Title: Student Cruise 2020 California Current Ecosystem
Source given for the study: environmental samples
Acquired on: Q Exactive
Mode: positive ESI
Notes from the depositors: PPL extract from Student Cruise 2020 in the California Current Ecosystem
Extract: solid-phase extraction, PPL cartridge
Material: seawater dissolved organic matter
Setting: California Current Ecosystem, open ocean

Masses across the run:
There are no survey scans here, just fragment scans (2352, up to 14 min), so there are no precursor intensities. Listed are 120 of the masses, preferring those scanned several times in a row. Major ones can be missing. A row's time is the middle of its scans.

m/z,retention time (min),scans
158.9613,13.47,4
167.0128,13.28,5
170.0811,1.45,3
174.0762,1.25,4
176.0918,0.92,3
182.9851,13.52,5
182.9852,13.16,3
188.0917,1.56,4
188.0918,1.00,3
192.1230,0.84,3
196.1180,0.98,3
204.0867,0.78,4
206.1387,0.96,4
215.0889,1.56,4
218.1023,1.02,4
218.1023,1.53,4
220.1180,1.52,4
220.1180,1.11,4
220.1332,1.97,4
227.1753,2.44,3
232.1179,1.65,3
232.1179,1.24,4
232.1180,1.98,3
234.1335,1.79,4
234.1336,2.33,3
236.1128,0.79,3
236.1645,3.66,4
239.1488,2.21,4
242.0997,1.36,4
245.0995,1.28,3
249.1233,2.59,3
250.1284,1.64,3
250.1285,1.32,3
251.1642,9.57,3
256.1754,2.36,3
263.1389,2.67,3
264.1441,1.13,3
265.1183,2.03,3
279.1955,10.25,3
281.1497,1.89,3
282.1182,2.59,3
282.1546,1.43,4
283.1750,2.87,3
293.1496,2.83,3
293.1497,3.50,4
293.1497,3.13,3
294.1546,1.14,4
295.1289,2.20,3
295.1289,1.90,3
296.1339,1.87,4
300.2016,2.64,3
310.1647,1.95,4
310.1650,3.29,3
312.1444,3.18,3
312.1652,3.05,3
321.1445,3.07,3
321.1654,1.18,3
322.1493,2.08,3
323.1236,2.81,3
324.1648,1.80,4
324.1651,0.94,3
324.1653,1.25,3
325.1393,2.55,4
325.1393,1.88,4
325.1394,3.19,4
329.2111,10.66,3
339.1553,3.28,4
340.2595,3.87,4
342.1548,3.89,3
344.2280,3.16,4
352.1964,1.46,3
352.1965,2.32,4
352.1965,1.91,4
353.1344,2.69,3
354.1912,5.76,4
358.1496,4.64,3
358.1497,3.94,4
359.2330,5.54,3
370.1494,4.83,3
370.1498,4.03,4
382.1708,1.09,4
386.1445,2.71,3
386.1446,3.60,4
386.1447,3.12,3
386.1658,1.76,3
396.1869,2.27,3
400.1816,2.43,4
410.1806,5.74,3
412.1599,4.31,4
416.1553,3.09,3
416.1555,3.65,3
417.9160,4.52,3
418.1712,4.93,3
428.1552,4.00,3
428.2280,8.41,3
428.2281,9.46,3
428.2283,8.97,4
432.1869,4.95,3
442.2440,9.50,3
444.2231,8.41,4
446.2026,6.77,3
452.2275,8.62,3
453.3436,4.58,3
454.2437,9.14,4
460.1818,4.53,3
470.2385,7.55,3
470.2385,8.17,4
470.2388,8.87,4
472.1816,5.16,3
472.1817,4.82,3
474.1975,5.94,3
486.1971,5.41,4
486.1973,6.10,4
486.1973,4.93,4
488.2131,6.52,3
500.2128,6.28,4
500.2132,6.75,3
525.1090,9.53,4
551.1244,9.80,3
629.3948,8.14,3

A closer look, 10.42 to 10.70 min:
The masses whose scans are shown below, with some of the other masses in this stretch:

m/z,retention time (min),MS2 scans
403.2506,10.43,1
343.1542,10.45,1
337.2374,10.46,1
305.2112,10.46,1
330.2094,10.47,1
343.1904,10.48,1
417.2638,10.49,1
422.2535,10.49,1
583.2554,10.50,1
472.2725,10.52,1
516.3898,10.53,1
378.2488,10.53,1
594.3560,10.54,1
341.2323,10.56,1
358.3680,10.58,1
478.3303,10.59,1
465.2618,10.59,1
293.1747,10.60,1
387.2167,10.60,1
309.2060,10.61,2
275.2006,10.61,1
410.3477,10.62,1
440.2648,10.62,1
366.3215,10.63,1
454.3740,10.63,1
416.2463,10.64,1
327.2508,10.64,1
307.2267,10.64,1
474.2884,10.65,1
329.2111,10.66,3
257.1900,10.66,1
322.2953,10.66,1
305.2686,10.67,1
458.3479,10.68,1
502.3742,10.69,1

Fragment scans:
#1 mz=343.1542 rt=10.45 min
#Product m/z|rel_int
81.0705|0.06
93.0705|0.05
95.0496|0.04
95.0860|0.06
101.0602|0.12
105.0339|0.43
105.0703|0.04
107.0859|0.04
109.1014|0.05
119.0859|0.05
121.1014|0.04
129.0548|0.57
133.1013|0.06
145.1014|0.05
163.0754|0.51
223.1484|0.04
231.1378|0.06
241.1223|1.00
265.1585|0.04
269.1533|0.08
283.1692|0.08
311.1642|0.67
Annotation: Tentative composition C20H23O5+.

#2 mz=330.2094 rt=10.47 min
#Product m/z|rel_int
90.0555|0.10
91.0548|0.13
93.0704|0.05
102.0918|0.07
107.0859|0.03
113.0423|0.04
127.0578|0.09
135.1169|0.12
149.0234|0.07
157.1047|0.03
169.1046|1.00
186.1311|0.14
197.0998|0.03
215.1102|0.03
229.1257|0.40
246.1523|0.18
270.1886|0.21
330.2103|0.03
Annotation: C17H32NO3S+; most likely C17H31NO3S as [M+H]+. No structure assigned.

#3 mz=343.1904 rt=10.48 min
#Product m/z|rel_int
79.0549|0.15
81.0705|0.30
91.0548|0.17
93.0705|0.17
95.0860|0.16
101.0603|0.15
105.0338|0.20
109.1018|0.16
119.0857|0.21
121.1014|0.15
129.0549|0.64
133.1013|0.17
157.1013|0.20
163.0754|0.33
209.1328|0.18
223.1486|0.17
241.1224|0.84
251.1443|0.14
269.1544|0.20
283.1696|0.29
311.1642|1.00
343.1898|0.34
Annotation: Composition C21H27O4+; not identified further.

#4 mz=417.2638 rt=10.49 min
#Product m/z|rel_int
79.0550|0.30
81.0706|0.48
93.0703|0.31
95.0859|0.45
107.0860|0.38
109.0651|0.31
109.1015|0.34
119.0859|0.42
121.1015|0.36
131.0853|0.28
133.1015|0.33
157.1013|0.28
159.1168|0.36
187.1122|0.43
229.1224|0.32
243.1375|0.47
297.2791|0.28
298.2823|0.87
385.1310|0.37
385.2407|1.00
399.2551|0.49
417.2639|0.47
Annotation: Losses from the precursor: H2O to 399.2551. Composition C25H37O5+; not identified further.

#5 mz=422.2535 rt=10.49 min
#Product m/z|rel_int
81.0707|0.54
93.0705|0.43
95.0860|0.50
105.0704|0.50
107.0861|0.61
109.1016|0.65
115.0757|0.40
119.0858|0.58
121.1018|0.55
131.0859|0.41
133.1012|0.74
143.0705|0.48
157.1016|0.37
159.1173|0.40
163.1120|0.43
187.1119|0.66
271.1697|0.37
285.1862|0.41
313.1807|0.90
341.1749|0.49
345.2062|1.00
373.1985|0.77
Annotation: C23H36NO6+; most likely C23H32O6 as [M+NH4]+. No structure assigned.

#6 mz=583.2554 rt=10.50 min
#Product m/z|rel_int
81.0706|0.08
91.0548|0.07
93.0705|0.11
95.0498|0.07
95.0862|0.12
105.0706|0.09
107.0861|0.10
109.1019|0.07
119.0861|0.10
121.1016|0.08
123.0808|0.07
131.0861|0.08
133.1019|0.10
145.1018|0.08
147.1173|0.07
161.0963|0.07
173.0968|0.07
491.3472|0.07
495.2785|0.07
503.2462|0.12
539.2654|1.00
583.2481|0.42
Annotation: Low-mass fragments fit 133.1019 C10H13+, 119.0861 C9H11+, 107.0861 C8H11+, 95.0862 C7H11+, 93.0705 C7H9+. Ranked ion formulas (unconfirmed): C32H39O10+ 0.16.

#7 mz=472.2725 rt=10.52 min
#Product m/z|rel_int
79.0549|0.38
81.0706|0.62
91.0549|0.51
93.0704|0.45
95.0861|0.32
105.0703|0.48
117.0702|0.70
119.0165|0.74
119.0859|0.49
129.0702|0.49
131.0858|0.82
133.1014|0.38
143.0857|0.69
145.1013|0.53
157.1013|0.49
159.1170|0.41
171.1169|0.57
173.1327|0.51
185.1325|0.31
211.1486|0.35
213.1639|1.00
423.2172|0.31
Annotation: Composition C24H42NO6S+; not identified further.

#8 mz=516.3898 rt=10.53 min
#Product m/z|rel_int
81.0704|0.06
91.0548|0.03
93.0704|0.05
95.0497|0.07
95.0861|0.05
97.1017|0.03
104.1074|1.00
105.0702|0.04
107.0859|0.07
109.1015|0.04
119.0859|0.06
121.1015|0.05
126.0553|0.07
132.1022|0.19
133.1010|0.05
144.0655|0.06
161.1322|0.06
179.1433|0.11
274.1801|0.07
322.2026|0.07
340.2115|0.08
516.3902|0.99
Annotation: [M+H]+ of C28H53NO7; a weak lead is LDGCC 18:1, CCCCCCCCC=CCCCCCCCC(=O)OCC(O)COC(OCC[N+](C)(C)C)C(=O)[O-] or something close to it. A better scan would help confirm this.

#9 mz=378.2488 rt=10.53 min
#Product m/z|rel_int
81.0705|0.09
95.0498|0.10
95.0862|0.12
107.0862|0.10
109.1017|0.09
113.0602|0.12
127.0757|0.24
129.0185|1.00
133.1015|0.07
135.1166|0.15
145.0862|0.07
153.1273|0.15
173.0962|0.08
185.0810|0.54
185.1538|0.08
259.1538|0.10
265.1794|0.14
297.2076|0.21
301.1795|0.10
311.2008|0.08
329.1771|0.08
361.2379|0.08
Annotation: [M+NH4]+ of C18H32O7; a weak lead is Tributyl citrate, CCCCOC(=O)CC(O)(CC(=O)OCCCC)C(=O)OCCCC or something close to it.

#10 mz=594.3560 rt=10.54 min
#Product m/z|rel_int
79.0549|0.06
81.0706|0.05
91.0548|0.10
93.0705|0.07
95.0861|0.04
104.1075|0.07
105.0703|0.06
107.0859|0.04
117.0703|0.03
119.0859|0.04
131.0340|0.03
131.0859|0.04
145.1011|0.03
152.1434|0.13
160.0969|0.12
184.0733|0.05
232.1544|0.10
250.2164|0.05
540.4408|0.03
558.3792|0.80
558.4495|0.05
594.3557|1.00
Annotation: Low-mass fragments fit 152.1434 C10H18N+, 104.1075 C5H14NO+, 93.0705 C7H9+, 91.0548 C7H7+, 79.0549 C6H7+.

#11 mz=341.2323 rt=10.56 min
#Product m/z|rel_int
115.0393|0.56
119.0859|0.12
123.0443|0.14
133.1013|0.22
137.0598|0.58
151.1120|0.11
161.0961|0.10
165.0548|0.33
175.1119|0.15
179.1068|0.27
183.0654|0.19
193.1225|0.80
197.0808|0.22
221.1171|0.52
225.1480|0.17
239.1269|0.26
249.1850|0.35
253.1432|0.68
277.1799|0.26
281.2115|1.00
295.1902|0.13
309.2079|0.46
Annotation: C19H33O5+; most likely C19H32O5 as [M+H]+. No structure assigned.

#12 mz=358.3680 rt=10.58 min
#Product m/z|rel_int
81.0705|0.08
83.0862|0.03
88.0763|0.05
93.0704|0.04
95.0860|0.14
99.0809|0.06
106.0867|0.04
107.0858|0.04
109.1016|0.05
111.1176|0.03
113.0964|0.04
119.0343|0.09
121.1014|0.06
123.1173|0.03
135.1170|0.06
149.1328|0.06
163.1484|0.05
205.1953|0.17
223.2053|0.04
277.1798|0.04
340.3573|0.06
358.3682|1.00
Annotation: Tentative composition C22H48NO2+. A better scan would help confirm this.

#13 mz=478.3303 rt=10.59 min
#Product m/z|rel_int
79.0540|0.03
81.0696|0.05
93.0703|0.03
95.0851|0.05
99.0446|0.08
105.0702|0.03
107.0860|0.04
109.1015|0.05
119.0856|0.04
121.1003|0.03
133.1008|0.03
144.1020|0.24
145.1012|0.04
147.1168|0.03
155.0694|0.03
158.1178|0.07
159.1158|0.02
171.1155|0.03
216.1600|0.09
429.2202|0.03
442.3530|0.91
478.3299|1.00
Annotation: Low-mass fragments fit 158.1178 C8H16NO2+, 109.1015 C8H13+, 99.0446 C5H7O2+.

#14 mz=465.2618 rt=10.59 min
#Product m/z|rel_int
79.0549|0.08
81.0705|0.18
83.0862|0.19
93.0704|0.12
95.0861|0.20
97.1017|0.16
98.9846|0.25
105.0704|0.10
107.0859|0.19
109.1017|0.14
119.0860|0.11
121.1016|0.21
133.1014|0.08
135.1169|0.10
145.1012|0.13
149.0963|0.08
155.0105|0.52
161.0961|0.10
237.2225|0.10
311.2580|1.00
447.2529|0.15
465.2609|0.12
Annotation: Losses from the precursor: H2O to 447.2529. Tentative composition C22H42O8P+.

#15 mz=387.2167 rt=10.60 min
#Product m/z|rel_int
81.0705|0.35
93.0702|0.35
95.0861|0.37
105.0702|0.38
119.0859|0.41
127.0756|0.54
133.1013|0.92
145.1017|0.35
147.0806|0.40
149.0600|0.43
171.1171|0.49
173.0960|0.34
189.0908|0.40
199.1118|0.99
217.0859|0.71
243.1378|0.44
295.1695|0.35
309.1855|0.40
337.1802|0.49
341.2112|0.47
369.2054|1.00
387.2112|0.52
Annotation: Losses from the precursor: CH2O2 to 341.2112. Low-mass fragments fit 171.1171 C13H15+, 133.1013 C10H13+, 127.0756 C7H11O2+, 119.0859 C9H11+, 105.0702 C8H9+.

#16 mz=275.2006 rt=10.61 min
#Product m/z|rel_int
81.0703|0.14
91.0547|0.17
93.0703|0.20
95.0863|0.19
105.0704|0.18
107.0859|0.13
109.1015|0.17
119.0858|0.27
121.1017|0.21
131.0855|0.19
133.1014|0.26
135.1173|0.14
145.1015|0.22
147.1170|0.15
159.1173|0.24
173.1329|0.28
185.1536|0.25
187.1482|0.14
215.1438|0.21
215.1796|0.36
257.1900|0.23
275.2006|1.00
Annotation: Composition C18H27O2+; not identified further.

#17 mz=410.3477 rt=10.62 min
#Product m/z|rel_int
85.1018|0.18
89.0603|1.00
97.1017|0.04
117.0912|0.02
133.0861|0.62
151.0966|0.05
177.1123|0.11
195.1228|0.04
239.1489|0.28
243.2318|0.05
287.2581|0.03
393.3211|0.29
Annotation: [M+NH4]+ of C21H44O6; a weak lead is 2-[2-[2-[2-(2-undecoxyethoxy)ethoxy]ethoxy]ethoxy]ethanol, CCCCCCCCCCCOCCOCCOCCOCCOCCO or something close to it. Likely class: Organooxygen compounds.

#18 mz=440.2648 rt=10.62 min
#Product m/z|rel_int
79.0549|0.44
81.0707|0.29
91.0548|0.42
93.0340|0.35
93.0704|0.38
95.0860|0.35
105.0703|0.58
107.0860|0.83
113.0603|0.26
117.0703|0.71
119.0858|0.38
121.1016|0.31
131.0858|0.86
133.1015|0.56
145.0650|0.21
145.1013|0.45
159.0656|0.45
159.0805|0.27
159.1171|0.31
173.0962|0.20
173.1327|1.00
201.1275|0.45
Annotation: C23H38NO7+; most likely C23H34O7 as [M+NH4]+. No structure assigned.

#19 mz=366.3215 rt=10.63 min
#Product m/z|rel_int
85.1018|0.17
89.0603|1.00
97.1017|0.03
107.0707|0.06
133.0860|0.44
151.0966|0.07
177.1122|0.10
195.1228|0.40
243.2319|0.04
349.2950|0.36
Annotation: C19H44NO5+; most likely C19H40O5 as [M+NH4]+. No structure assigned. Likely class: Organooxygen compounds.
Structure candidates for C19H40O5 [M+NH4]+, most likely first:
- 2-[2-[2-(2-undecoxyethoxy)ethoxy]ethoxy]ethanol, CCCCCCCCCCCOCCOCCOCCOCCO 49%
- none of these 51%

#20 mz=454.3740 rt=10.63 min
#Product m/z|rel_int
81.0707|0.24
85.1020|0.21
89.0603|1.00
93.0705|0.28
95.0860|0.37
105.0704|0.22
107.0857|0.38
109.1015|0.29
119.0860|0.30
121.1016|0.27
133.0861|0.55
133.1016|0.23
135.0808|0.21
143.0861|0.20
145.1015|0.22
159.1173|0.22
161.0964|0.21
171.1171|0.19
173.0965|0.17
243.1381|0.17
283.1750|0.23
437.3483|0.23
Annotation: Losses from the precursor: NH3 to 437.3483. [M+NH4]+ of C23H48O7; a weak lead is CCCCCCCCCCCOCCOCCOCCOCCOCCOCCO or something close to it. A better scan would help confirm this.

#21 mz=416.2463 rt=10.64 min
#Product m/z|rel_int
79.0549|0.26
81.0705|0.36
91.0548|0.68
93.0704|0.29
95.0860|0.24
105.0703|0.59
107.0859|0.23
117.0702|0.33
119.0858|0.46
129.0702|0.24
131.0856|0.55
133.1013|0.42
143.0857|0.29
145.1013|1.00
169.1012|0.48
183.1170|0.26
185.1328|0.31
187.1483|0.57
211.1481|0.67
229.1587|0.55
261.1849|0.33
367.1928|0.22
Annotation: C21H38NO5S+; most likely C21H34O5S as [M+NH4]+. No structure assigned.

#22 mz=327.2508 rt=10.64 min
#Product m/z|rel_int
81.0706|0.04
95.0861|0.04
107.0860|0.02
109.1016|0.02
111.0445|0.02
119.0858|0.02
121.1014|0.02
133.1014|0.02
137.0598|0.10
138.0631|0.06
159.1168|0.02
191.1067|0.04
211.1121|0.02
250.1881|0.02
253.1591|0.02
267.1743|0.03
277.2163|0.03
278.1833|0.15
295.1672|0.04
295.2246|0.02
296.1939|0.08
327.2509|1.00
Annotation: Losses from the precursor: CH4O to 295.2246. Composition C17H36NaO4+; not identified further. This ion alone may not settle the call.

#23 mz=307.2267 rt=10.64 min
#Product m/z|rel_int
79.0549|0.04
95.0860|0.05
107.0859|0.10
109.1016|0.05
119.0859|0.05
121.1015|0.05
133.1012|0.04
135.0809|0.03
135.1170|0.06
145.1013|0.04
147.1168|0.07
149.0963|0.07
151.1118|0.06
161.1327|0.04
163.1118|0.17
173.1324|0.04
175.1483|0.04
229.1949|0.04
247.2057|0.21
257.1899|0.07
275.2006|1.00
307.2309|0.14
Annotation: C19H31O3+; most likely C19H30O3 as [M+H]+. No structure assigned.

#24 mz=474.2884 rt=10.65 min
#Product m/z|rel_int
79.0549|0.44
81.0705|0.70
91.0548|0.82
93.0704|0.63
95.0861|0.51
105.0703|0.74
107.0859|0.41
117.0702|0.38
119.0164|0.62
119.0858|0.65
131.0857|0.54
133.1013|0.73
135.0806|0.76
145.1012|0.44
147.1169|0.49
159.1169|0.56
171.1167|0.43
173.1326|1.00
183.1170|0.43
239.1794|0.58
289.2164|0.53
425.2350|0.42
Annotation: C24H44NO6S+; most likely C24H40O6S as [M+NH4]+. No structure assigned.

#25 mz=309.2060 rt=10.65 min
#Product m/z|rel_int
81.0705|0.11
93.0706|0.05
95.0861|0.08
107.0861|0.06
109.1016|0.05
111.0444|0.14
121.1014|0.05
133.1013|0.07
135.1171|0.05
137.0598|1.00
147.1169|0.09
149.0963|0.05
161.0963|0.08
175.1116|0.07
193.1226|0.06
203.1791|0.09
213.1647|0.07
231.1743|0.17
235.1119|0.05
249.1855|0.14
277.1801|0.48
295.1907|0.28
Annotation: Losses from the precursor: CH4O to 277.1801, C2H4O2 to 249.1855. C18H29O4+; most likely C18H28O4 as [M+H]+. No structure assigned.

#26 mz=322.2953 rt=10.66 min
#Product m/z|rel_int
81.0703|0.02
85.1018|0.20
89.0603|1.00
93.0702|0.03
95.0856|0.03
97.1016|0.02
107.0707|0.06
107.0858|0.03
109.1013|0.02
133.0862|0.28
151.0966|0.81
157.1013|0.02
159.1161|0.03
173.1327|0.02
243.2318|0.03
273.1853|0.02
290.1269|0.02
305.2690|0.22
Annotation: Losses from the precursor: NH3 to 305.2690. [M+NH4]+ of C17H36O4; a weak lead is 2-[2-(2-undecoxyethoxy)ethoxy]ethanol, CCCCCCCCCCCOCCOCCOCCO or something close to it. Likely class: Organooxygen compounds.

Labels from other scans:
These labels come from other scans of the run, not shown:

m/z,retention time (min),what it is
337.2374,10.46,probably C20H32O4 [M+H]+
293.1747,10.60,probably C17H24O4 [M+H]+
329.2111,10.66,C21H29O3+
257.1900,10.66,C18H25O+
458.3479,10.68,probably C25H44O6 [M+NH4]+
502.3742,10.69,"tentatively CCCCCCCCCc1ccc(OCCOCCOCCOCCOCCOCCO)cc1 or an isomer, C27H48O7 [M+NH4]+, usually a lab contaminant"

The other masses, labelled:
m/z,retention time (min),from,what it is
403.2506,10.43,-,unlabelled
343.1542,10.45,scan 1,tentatively C20H23O5+
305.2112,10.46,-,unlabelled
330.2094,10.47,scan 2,probably C17H31NO3S [M+H]+
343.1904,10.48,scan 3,C21H27O4+
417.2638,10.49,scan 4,C25H37O5+
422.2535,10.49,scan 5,probably C23H32O6 [M+NH4]+
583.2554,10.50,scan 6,unlabelled
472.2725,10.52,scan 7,C24H42NO6S+
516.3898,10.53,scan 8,"tentatively LDGCC 18:1 or an isomer, C28H53NO7 [M+H]+"
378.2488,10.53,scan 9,"tentatively Tributyl citrate or an isomer, C18H32O7 [M+NH4]+, usually a lab contaminant"
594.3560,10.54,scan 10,unlabelled
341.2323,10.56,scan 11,probably C19H32O5 [M+H]+
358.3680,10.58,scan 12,tentatively C22H48NO2+
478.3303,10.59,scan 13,unlabelled
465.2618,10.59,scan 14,tentatively C22H42O8P+
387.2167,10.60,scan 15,unlabelled
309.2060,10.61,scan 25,probably C18H28O4 [M+H]+
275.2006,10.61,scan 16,C18H27O2+
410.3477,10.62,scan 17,"tentatively 2-[2-[2-[2-(2-undecoxyethoxy)ethoxy]ethoxy]ethoxy]ethanol or an isomer, C21H44O6 [M+NH4]+, usually a lab contaminant"
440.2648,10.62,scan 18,probably C23H34O7 [M+NH4]+
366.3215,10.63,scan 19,probably C19H40O5 [M+NH4]+
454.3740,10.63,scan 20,"tentatively CCCCCCCCCCCOCCOCCOCCOCCOCCOCCO or an isomer, C23H48O7 [M+NH4]+, usually a lab contaminant"
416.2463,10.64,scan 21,probably C21H34O5S [M+NH4]+
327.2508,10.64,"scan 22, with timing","probably [M+Na]+ of the molecule that gives 322.2953 (tentatively 2-[2-(2-undecoxyethoxy)ethoxy]ethanol or an isomer), usually a lab contaminant"
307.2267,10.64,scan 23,probably C19H30O3 [M+H]+
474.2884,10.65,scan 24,probably C24H40O6S [M+NH4]+
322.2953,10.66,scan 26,"tentatively 2-[2-(2-undecoxyethoxy)ethoxy]ethanol or an isomer, C17H36O4 [M+NH4]+, usually a lab contaminant"
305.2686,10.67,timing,"probably [M+H]+ of the molecule that gives 322.2953 (tentatively 2-[2-(2-undecoxyethoxy)ethoxy]ethanol or an isomer), usually a lab contaminant"

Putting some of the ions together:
- At 10.66 min, 3 masses probably come from one molecule, tentatively 2-[2-(2-undecoxyethoxy)ethoxy]ethanol or an isomer (C17H36O4), usually a lab contaminant: 322.2953 [M+NH4]+, 305.2686 [M+H]+ and 327.2508 [M+Na]+.